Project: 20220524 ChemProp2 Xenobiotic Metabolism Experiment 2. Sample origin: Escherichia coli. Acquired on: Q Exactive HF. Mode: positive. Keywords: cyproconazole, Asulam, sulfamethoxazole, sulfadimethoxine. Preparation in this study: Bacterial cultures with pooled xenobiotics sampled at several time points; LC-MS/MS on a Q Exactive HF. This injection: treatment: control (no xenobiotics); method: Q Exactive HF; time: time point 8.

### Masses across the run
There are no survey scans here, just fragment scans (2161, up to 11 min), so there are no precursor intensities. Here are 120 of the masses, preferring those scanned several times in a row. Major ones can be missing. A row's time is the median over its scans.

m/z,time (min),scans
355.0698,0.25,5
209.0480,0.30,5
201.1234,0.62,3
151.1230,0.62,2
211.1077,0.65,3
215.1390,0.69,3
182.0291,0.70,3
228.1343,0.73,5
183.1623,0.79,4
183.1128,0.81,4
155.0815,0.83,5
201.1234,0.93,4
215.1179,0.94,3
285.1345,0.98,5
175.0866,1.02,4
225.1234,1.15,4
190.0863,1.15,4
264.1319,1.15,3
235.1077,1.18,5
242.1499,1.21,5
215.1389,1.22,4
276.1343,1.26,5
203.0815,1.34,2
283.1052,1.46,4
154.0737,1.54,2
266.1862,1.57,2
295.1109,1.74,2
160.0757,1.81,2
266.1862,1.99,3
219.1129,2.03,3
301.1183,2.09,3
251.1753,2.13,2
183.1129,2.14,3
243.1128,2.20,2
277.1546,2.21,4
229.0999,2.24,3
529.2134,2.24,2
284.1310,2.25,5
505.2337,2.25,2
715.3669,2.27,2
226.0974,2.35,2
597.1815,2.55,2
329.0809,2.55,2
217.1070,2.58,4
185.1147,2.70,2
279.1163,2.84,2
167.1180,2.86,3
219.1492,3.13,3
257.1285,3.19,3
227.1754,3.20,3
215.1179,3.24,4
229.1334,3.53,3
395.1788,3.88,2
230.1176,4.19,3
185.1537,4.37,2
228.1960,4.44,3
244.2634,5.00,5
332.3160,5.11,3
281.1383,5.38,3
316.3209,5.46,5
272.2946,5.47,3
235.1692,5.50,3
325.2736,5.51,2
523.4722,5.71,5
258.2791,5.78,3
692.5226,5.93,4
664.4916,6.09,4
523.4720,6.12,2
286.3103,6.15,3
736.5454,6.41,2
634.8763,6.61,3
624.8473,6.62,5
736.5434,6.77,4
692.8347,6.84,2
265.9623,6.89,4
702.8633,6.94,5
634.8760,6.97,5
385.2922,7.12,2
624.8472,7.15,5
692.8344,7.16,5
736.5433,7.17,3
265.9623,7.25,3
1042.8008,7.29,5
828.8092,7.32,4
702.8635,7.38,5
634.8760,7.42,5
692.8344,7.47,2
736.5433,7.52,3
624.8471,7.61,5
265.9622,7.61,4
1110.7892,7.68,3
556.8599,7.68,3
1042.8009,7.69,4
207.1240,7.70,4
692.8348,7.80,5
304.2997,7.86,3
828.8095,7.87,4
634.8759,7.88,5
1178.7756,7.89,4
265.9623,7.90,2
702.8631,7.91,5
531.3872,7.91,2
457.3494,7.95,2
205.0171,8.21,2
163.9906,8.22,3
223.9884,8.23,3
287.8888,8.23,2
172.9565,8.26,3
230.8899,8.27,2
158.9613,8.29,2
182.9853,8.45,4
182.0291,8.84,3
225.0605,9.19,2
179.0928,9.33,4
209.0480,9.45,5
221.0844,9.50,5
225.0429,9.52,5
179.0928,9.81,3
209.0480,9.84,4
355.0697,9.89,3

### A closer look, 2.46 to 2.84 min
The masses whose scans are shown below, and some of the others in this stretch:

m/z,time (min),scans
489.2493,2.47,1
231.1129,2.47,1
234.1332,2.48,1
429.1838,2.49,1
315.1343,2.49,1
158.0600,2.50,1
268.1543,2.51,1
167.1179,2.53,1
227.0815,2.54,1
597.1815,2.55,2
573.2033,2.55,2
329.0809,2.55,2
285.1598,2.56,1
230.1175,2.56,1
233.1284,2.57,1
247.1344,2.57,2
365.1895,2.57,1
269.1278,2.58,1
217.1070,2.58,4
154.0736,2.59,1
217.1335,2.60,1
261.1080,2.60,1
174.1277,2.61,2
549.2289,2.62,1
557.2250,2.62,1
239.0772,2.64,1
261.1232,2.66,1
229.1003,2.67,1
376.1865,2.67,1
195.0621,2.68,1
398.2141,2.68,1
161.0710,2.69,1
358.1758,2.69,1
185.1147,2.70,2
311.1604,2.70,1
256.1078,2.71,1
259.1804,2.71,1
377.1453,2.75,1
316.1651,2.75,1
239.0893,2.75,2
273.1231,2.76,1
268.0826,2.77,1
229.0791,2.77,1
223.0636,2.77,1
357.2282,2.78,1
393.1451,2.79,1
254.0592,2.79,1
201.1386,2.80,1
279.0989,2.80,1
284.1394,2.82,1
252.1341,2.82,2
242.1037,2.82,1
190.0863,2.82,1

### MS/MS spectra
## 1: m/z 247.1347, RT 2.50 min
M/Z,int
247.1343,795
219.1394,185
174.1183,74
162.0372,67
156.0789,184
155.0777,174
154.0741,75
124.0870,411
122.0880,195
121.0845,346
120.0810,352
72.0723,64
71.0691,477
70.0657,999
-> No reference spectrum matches. No formula scored well. Mass differences fit CO to 219.1394. By mass alone: 124.0870 C6H10N3+.

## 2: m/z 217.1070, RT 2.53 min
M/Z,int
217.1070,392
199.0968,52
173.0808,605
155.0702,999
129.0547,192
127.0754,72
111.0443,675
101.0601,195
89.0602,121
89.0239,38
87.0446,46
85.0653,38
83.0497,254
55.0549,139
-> Ion formula C10H17O5+; adduct and structure open.
Peak formulas, by exact mass: 55.0549 = C4H7+ (C6H10O5 lost); 83.0497 = C5H7O+ (C5H10O4 lost); 87.0446 = C4H7O2+ (C6H10O3 lost); 89.0602 = C4H9O2+ (C6H8O3 lost); 101.0601 = C5H9O2+ (C5H8O3 lost); 111.0443 = C6H7O2+ (C4H10O3 lost); 127.0754 = C7H11O2+ (C3H6O3 lost); 129.0547 = C6H9O3+ (C4H8O2 lost); 155.0702 = C8H11O3+ (C2H6O2 lost); 173.0808 = C8H13O4+ (C2H4O lost); 199.0968 = C10H15O4+ (H2O lost); 217.1070 = precursor

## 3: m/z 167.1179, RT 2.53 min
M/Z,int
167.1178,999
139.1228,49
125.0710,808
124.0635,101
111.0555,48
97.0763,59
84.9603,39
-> [M+H]+ of C9H14N2O, probably 3-Isobutyl-2-methoxypyrazine, COc1nccnc1CC(C)C. Likely class: Diazines.
Peak formulas, by exact mass: 97.0763 = C5H9N2+ (C4H6O lost); 111.0555 = C5H7N2O+ (*c1nccnc1OC); 124.0635 = C6H8N2O+•; 125.0710 = C6H9N2O+ (C3H6 lost); 139.1228 = C8H15N2+ (CO lost); 167.1178 = precursor
Possible structures for C9H14N2O [M+H]+ (probability): 3-Isobutyl-2-methoxypyrazine, COc1nccnc1CC(C)C: 75%; 5-methyl-3-(2-methylpropyl)-1H-pyrazin-2-one, Cc1c[nH]c(=O)c(CC(C)C)n1: 4%; other: 21%

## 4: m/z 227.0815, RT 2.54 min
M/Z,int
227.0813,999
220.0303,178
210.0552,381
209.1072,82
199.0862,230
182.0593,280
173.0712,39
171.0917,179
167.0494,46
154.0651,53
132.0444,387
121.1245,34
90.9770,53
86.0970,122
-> Ion formula C13H11N2O2+; adduct and structure open.
Peak formulas, by exact mass: 132.0444 = C8H6NO+ (C5H5NO lost); 154.0651 = C11H8N+ (C2H3NO2 lost); 167.0494 = C12H7O+ (CH4N2O lost); 171.0917 = C11H11N2+ (C2O2 lost); 173.0712 = C10H9N2O+ (C3H2O lost); 182.0593 = C12H8NO+ (CH3NO lost); 199.0862 = C12H11N2O+ (CO lost); 210.0552 = C13H8NO2+ (NH3 lost); 227.0813 = precursor

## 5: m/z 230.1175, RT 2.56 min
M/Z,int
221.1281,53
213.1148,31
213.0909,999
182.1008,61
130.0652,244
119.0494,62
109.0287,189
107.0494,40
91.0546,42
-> C14H16NO2+; most likely C14H15NO2 as [M+H]+. No structure assigned.
Peak formulas, by exact mass: 91.0546 = C7H7+ (C7H9NO2 lost); 107.0494 = C7H7O+ (C7H9NO lost); 109.0287 = C6H5O2+ (C8H11N lost); 119.0494 = C8H7O+ (C6H9NO lost); 130.0652 = C9H8N+ (C5H8O2 lost); 213.0909 = C14H13O2+ (NH3 lost)
Possible structures for C14H15NO2 [M+H]+ (probability): Thyronamine, NCCc1ccc(Oc2ccc(O)cc2)cc1: 48%; other: 52%

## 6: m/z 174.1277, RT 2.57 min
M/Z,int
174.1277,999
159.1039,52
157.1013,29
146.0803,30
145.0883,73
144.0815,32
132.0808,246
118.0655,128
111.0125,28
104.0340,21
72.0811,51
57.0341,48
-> [M+H]+ of C12H15N; best candidate, uncertain: 2,2,4-Trimethyl-1,2-dihydroquinoline, CC1=CC(C)(C)Nc2ccccc21.
Peak formulas, by exact mass: 72.0811 = C4H10N+ (C8H6 lost); 118.0655 = C8H8N+ (C4H8 lost); 132.0808 = C9H10N+ (C3H6 lost); 144.0815 = C10H10N+ (C2H6 lost); 145.0883 = C10H11N+•; 157.1013 = C12H13+ (NH3 lost); 159.1039 = C11H13N+•; 174.1277 = precursor
Possible structures for C12H15N [M+H]+ (probability): 2,2,4-Trimethyl-1,2-dihydroquinoline, CC1=CC(C)(C)Nc2ccccc21: 69%; other: 31%

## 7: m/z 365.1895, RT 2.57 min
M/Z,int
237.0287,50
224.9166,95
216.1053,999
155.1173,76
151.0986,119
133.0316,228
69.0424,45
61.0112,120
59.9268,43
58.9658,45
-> Tentative composition C19H29N2O3S+.
Peak formulas, by exact mass: 61.0112 = C2H5S+; 133.0316 = C5H9O2S+; 151.0986 = C9H13NO+•; 155.1173 = C8H15N2O+; 216.1053 = C10H18NO2S+ (C9H11NO lost)

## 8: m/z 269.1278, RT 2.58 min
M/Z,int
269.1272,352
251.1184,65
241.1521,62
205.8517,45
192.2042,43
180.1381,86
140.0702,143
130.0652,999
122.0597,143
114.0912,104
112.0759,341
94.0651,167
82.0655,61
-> Ion formula C16H17N2O2+; adduct and structure open.
Peak formulas, by exact mass: 82.0655 = C5H8N+ (C11H9NO2 lost); 94.0651 = C6H8N+ (C10H9NO2 lost); 112.0759 = C6H10NO+ (C10H7NO lost); 114.0912 = C6H12NO+ (C10H5NO lost); 122.0597 = C7H8NO+ (C9H9NO lost); 130.0652 = C9H8N+ (C7H9NO2 lost); 140.0702 = C7H10NO2+ (C9H7N lost); 251.1184 = C16H15N2O+ (H2O lost); 269.1272 = precursor

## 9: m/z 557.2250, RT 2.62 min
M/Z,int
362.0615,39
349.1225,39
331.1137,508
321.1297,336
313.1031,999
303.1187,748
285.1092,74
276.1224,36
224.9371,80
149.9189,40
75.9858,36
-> Tentative composition C28H37N4O4S2+. Another ion of the same compound would help confirm this.

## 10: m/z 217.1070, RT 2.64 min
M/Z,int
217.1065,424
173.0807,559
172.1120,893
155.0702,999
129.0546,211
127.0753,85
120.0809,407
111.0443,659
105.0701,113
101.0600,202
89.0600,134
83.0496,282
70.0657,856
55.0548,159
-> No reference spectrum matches. No formula scored well. Mass differences fit C6H10O5 to 55.0548. By mass alone: 155.0702 C8H11O3+, 129.0546 C6H9O3+, 127.0753 C7H11O2+, 120.0809 C8H10N+, 111.0443 C6H7O2+, 101.0600 C5H9O2+, 89.0600 C4H9O2+, 83.0496 C5H7O+. Often a marker: 120.0809 (phenylalanine immonium); isomers are possible.

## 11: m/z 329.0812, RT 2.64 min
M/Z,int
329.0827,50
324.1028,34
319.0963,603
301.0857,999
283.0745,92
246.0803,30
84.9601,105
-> Tentative composition C21H13O4+.
Peak formulas, by exact mass: 301.0857 = C20H13O3+ (CO lost); 329.0827 = precursor

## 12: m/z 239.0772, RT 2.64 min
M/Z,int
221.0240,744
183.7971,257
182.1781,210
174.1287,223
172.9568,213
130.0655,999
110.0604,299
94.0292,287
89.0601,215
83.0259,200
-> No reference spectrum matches. No formula scored well. By mass alone: 110.0604 C6H8NO+, 94.0292 C5H4NO+, 89.0601 C4H9O2+. Often a marker: 89.0601 (polyethylene glycol unit); isomers are possible.

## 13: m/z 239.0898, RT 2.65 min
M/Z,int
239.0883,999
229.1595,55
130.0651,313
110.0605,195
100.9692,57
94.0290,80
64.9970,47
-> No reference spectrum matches. No formula scored well. By mass alone: 130.0651 C9H8N+, 110.0605 C6H8NO+, 94.0290 C5H4NO+. Often a marker: 130.0651 (indole methylene); isomers are possible.

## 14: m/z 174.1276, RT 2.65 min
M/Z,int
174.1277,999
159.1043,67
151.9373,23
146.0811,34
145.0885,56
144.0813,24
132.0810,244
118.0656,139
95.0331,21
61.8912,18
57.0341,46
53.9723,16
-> [M+H]+ of C12H15N; best candidate, uncertain: 2,2,4-Trimethyl-1,2-dihydroquinoline, CC1=CC(C)(C)Nc2ccccc21.
Peak formulas, by exact mass: 118.0656 = C8H8N+ (C4H8 lost); 132.0810 = C9H10N+ (C3H6 lost); 144.0813 = C10H10N+ (C2H6 lost); 145.0885 = C10H11N+•; 159.1043 = C11H13N+•; 174.1277 = precursor
Possible structures for C12H15N [M+H]+ (probability): 2,2,4-Trimethyl-1,2-dihydroquinoline, CC1=CC(C)(C)Nc2ccccc21: 69%; other: 31%

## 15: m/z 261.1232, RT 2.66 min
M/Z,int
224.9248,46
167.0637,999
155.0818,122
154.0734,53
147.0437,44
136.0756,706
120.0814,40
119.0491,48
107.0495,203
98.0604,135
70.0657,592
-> Tentatively cyclo(tyrosyl-prolyl), O=C1NC(Cc2ccc(O)cc2)C(=O)N2CCCC12 or a related isomer (C14H16N2O3, [M+H]+). Likely class: Carboxylic acids and derivatives.
Peak formulas, by exact mass: 70.0657 = C4H8N+ (C10H9NO3 lost); 98.0604 = C5H8NO+ (C9H9NO2 lost); 107.0495 = C7H7O+ (C7H10N2O2 lost); 119.0491 = C8H7O+ (C6H10N2O2 lost); 120.0814 = C8H10N+ (C6H7NO3 lost); 136.0756 = C8H10NO+ (C6H7NO2 lost); 147.0437 = C9H7O2+ (C5H10N2O lost); 155.0818 = C7H11N2O2+ (C7H6O lost)

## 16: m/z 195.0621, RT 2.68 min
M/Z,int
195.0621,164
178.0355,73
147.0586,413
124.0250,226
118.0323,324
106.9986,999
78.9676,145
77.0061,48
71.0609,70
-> Ion formula C6H15N2OS2+; adduct and structure open.
Peak formulas, by exact mass: 71.0609 = C3H7N2+ (C3H8OS2 lost); 77.0061 = C2H5OS+ (C4H10N2S lost); 78.9676 = CH3S2+ (C5H12N2O lost); 106.9986 = C3H7S2+ (C3H8N2O lost); 118.0323 = C4H8NOS+ (C2H7NS lost); 124.0250 = C3H10NS2+ (C3H5NO lost); 147.0586 = C5H11N2OS+ (CH4S lost); 178.0355 = C6H12NOS2+ (NH3 lost); 195.0621 = precursor

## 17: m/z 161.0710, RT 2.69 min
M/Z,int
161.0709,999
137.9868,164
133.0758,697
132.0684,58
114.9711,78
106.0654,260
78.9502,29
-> C9H9N2O+; most likely C9H8N2O as [M+H]+. No structure assigned.
Peak formulas, by exact mass: 106.0654 = C7H8N+ (C2HNO lost); 133.0758 = C8H9N2+ (CO lost); 161.0709 = precursor
Possible structures for C9H8N2O [M+H]+ (probability): N-(1H-indol-3-yl)formamide, O=CNc1c[nH]c2ccccc12: 20%; 4-(1,3-oxazol-5-yl)aniline, Nc1ccc(-c2cnco2)cc1: 4%; other: 76%

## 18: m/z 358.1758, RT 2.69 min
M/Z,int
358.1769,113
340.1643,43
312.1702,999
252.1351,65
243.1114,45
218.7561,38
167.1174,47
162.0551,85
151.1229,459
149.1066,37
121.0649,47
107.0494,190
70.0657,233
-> Ion formula C19H24N3O4+; adduct and structure open.
Peak formulas, by exact mass: 70.0657 = C4H8N+; 107.0494 = C7H7O+; 121.0649 = C8H9O+; 151.1229 = C9H15N2+; 162.0551 = C9H8NO2+ (C10H16N2O2 lost); 167.1174 = C9H15N2O+ (C10H9NO3 lost); 252.1351 = C12H18N3O3+ (C7H6O lost); 312.1702 = C18H22N3O2+ (CH2O2 lost); 358.1769 = precursor

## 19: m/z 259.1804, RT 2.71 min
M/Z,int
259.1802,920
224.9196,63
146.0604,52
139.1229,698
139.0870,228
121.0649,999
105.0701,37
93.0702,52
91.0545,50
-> Ion formula C16H23N2O+; adduct and structure open.
Peak formulas, by exact mass: 91.0545 = C7H7+ (C9H16N2O lost); 93.0702 = C7H9+ (C9H14N2O lost); 121.0649 = C8H9O+ (C8H14N2 lost); 139.0870 = C7H11N2O+ (C9H12 lost); 139.1229 = C8H15N2+ (C8H8O lost); 146.0604 = C9H8NO+ (C7H15N lost); 259.1802 = precursor

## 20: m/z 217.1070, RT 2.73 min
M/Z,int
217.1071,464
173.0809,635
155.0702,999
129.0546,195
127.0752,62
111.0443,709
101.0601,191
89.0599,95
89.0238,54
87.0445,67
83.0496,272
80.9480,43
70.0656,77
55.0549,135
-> [M+H]+ of C10H16O5; best candidate, uncertain: Lactone G (AA-DEG), O=C1CCCCC(=O)OCCOCCO1.
Peak formulas, by exact mass: 55.0549 = C4H7+ (C6H10O5 lost); 83.0496 = C5H7O+ (C5H10O4 lost); 87.0445 = C4H7O2+ (C6H10O3 lost); 89.0238 = C3H5O3+ (C7H12O2 lost); 89.0599 = C4H9O2+ (C6H8O3 lost); 101.0601 = C5H9O2+ (C5H8O3 lost); 111.0443 = C6H7O2+ (C4H10O3 lost); 127.0752 = C7H11O2+ (C3H6O3 lost); 129.0546 = C6H9O3+ (C4H8O2 lost); 155.0702 = C8H11O3+ (C2H6O2 lost); 173.0809 = C8H13O4+ (C2H4O lost); 217.1071 = precursor
Possible structures for C10H16O5 [M+H]+ (probability): Lactone G (AA-DEG), O=C1CCCCC(=O)OCCOCCO1: 61%; other: 39%

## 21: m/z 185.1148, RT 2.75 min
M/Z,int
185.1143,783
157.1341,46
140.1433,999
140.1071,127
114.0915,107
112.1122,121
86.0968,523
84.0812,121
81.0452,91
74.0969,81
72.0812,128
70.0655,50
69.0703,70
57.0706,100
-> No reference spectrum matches. No formula scored well. By mass alone: 140.1071 C8H14NO+, 114.0915 C6H12NO+, 112.1122 C7H14N+.

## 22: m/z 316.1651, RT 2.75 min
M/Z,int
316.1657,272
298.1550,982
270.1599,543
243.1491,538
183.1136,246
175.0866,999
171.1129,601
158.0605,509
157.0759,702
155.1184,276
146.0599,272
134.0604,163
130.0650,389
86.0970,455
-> C17H21N3O3, [M+H]+, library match (level 2). SMILES C1(=O)C(CC(C)C)NC(=O)C2CC3(O)c4ccccc4NC3N12 A positional isomer or stereoisomer could give the same spectrum. Belongs to Indoles and derivatives.
Peak formulas, by exact mass: 86.0970 = C5H12N+; 130.0650 = C9H8N+ (C8H14N2O3 lost); 134.0604 = C8H8NO+ (C9H14N2O2 lost); 146.0599 = C9H8NO+ (C8H14N2O2 lost); 155.1184 = C8H15N2O+ (C9H7NO2 lost); 157.0759 = C10H9N2+ (C7H13NO3 lost); 158.0605 = C10H8NO+ (C7H14N2O2 lost); 171.1129 = C8H15N2O2+ (C9H7NO lost); 175.0866 = C10H11N2O+ (C7H11NO2 lost); 183.1136 = C9H15N2O2+ (C8H7NO lost); 243.1491 = C15H19N2O+ (C2H3NO2 lost); 270.1599 = C16H20N3O+ (CH2O2 lost); 298.1550 = C17H20N3O2+ (H2O lost); 316.1657 = precursor

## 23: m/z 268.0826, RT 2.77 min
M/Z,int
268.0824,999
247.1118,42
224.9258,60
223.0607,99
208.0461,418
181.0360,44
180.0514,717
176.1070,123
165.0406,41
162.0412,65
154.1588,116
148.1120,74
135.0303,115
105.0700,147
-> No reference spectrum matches. No formula scored well. Mass differences fit CH3NO to 223.0607. By mass alone: 162.0412 C6H4N5O+, 148.1120 C10H14N+, 135.0303 C5H3N4O+, 105.0700 C8H9+.

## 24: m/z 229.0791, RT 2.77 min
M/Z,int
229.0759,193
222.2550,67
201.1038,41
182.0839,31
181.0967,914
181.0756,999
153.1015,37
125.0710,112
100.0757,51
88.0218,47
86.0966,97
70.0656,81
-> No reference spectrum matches. No formula scored well. Mass differences fit CH4S to 181.0756. By mass alone: 100.0757 C5H10NO+, 70.0656 C4H8N+.

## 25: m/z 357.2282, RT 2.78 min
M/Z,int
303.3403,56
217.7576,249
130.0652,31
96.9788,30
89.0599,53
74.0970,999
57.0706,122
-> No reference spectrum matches. Ranked ion formulas (unconfirmed): C20H29N4O2+ 0.25. By mass alone: 89.0599 C4H9O2+, 74.0970 C4H12N+.

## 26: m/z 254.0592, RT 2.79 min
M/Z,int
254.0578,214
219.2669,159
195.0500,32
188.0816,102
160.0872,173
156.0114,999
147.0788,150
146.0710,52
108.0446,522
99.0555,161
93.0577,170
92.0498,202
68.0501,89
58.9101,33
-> C10H12N3O3S+; most likely C10H11N3O3S as [M+H]+. No structure assigned. Likely class: Benzene and substituted derivatives.
Peak formulas, by exact mass: 68.0501 = C4H6N+ (C6H6N2O3S lost); 92.0498 = C6H6N+ (C4H6N2O3S lost); 93.0577 = C6H7N+•; 99.0555 = C4H7N2O+ (C6H5NO2S lost); 108.0446 = C6H6NO+ (C4H6N2O2S lost); 146.0710 = C8H8N3+ (C2H4O3S lost); 147.0788 = C8H9N3+•; 156.0114 = C6H6NO2S+ (C4H6N2O lost); 160.0872 = C9H10N3+ (CH2O3S lost); 188.0816 = C10H10N3O+ (H2O2S lost); 254.0578 = precursor

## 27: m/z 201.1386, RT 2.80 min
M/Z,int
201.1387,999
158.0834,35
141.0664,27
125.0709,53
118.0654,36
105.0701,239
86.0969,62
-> Ion formula C13H17N2+; adduct and structure open.
Peak formulas, by exact mass: 86.0969 = C5H12N+ (C8H5N lost); 105.0701 = C8H9+ (C5H8N2 lost); 118.0654 = C8H8N+ (C5H9N lost); 158.0834 = C10H10N2+•; 201.1387 = precursor

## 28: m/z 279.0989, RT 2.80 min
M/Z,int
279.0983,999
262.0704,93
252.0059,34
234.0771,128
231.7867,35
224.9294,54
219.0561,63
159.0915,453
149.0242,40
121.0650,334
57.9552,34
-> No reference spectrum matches. Ranked ion formulas (unconfirmed): C14H11N6O+ 0.84. The first would be C14H10N6O as [M+H]+. Mass differences fit CH3NO to 234.0771. By mass alone: 159.0915 C10H11N2+, 121.0650 C8H9O+. Often a marker: 159.0915 (tryptophan immonium); isomers are possible.

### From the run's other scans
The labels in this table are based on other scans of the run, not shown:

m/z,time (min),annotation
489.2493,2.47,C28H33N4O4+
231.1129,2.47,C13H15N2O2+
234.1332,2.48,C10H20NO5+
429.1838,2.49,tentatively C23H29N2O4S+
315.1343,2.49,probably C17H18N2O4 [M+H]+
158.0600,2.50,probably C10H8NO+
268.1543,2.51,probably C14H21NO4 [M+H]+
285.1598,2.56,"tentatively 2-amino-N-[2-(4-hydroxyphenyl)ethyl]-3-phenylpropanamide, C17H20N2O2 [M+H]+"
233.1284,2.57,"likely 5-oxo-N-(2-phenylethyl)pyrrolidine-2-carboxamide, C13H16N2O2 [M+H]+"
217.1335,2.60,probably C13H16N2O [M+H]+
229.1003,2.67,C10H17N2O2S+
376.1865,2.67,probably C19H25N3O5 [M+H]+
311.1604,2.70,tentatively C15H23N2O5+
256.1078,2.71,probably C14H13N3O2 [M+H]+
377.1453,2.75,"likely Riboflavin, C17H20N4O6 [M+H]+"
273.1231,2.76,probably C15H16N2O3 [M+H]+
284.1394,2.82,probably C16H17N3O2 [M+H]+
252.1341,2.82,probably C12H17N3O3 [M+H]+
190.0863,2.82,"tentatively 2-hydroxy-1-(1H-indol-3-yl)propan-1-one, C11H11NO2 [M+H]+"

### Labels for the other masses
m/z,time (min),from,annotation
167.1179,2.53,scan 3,"likely 3-Isobutyl-2-methoxypyrazine, C9H14N2O [M+H]+"
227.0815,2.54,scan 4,C13H11N2O2+
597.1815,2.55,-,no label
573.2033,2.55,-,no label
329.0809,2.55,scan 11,tentatively C21H13O4+
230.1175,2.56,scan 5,probably C14H15NO2 [M+H]+
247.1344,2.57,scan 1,no label
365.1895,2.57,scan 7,tentatively C19H29N2O3S+
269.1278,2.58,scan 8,C16H17N2O2+
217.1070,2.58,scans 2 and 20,"tentatively Lactone G (AA-DEG), C10H16O5 [M+H]+, usually a lab contaminant"
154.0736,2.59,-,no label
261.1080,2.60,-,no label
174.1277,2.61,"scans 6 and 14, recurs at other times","tentatively 2,2,4-Trimethyl-1,2-dihydroquinoline, C12H15N [M+H]+, usually a lab contaminant (perhaps background, or a peak's tail)"
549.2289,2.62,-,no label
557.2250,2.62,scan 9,tentatively C28H37N4O4S2+
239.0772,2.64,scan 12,no label
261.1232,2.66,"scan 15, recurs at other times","tentatively cyclo(tyrosyl-prolyl) or an isomer, C14H16N2O3 [M+H]+ (perhaps background, or a peak's tail)"
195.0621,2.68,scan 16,C6H15N2OS2+
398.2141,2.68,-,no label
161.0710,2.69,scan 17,probably C9H8N2O [M+H]+
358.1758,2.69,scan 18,C19H24N3O4+
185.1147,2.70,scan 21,no label
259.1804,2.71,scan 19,C16H23N2O+
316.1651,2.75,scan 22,"putatively CC(C)CC1NC(=O)C2CC3(O)c4ccccc4NC3N2C1=O or an isomer, C17H21N3O3 [M+H]+"
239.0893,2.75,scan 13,no label
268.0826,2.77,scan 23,no label
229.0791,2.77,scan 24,no label
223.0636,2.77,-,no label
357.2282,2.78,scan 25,no label
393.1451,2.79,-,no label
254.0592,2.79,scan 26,probably C10H11N3O3S [M+H]+
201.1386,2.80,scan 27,C13H17N2+
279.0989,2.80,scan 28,no label
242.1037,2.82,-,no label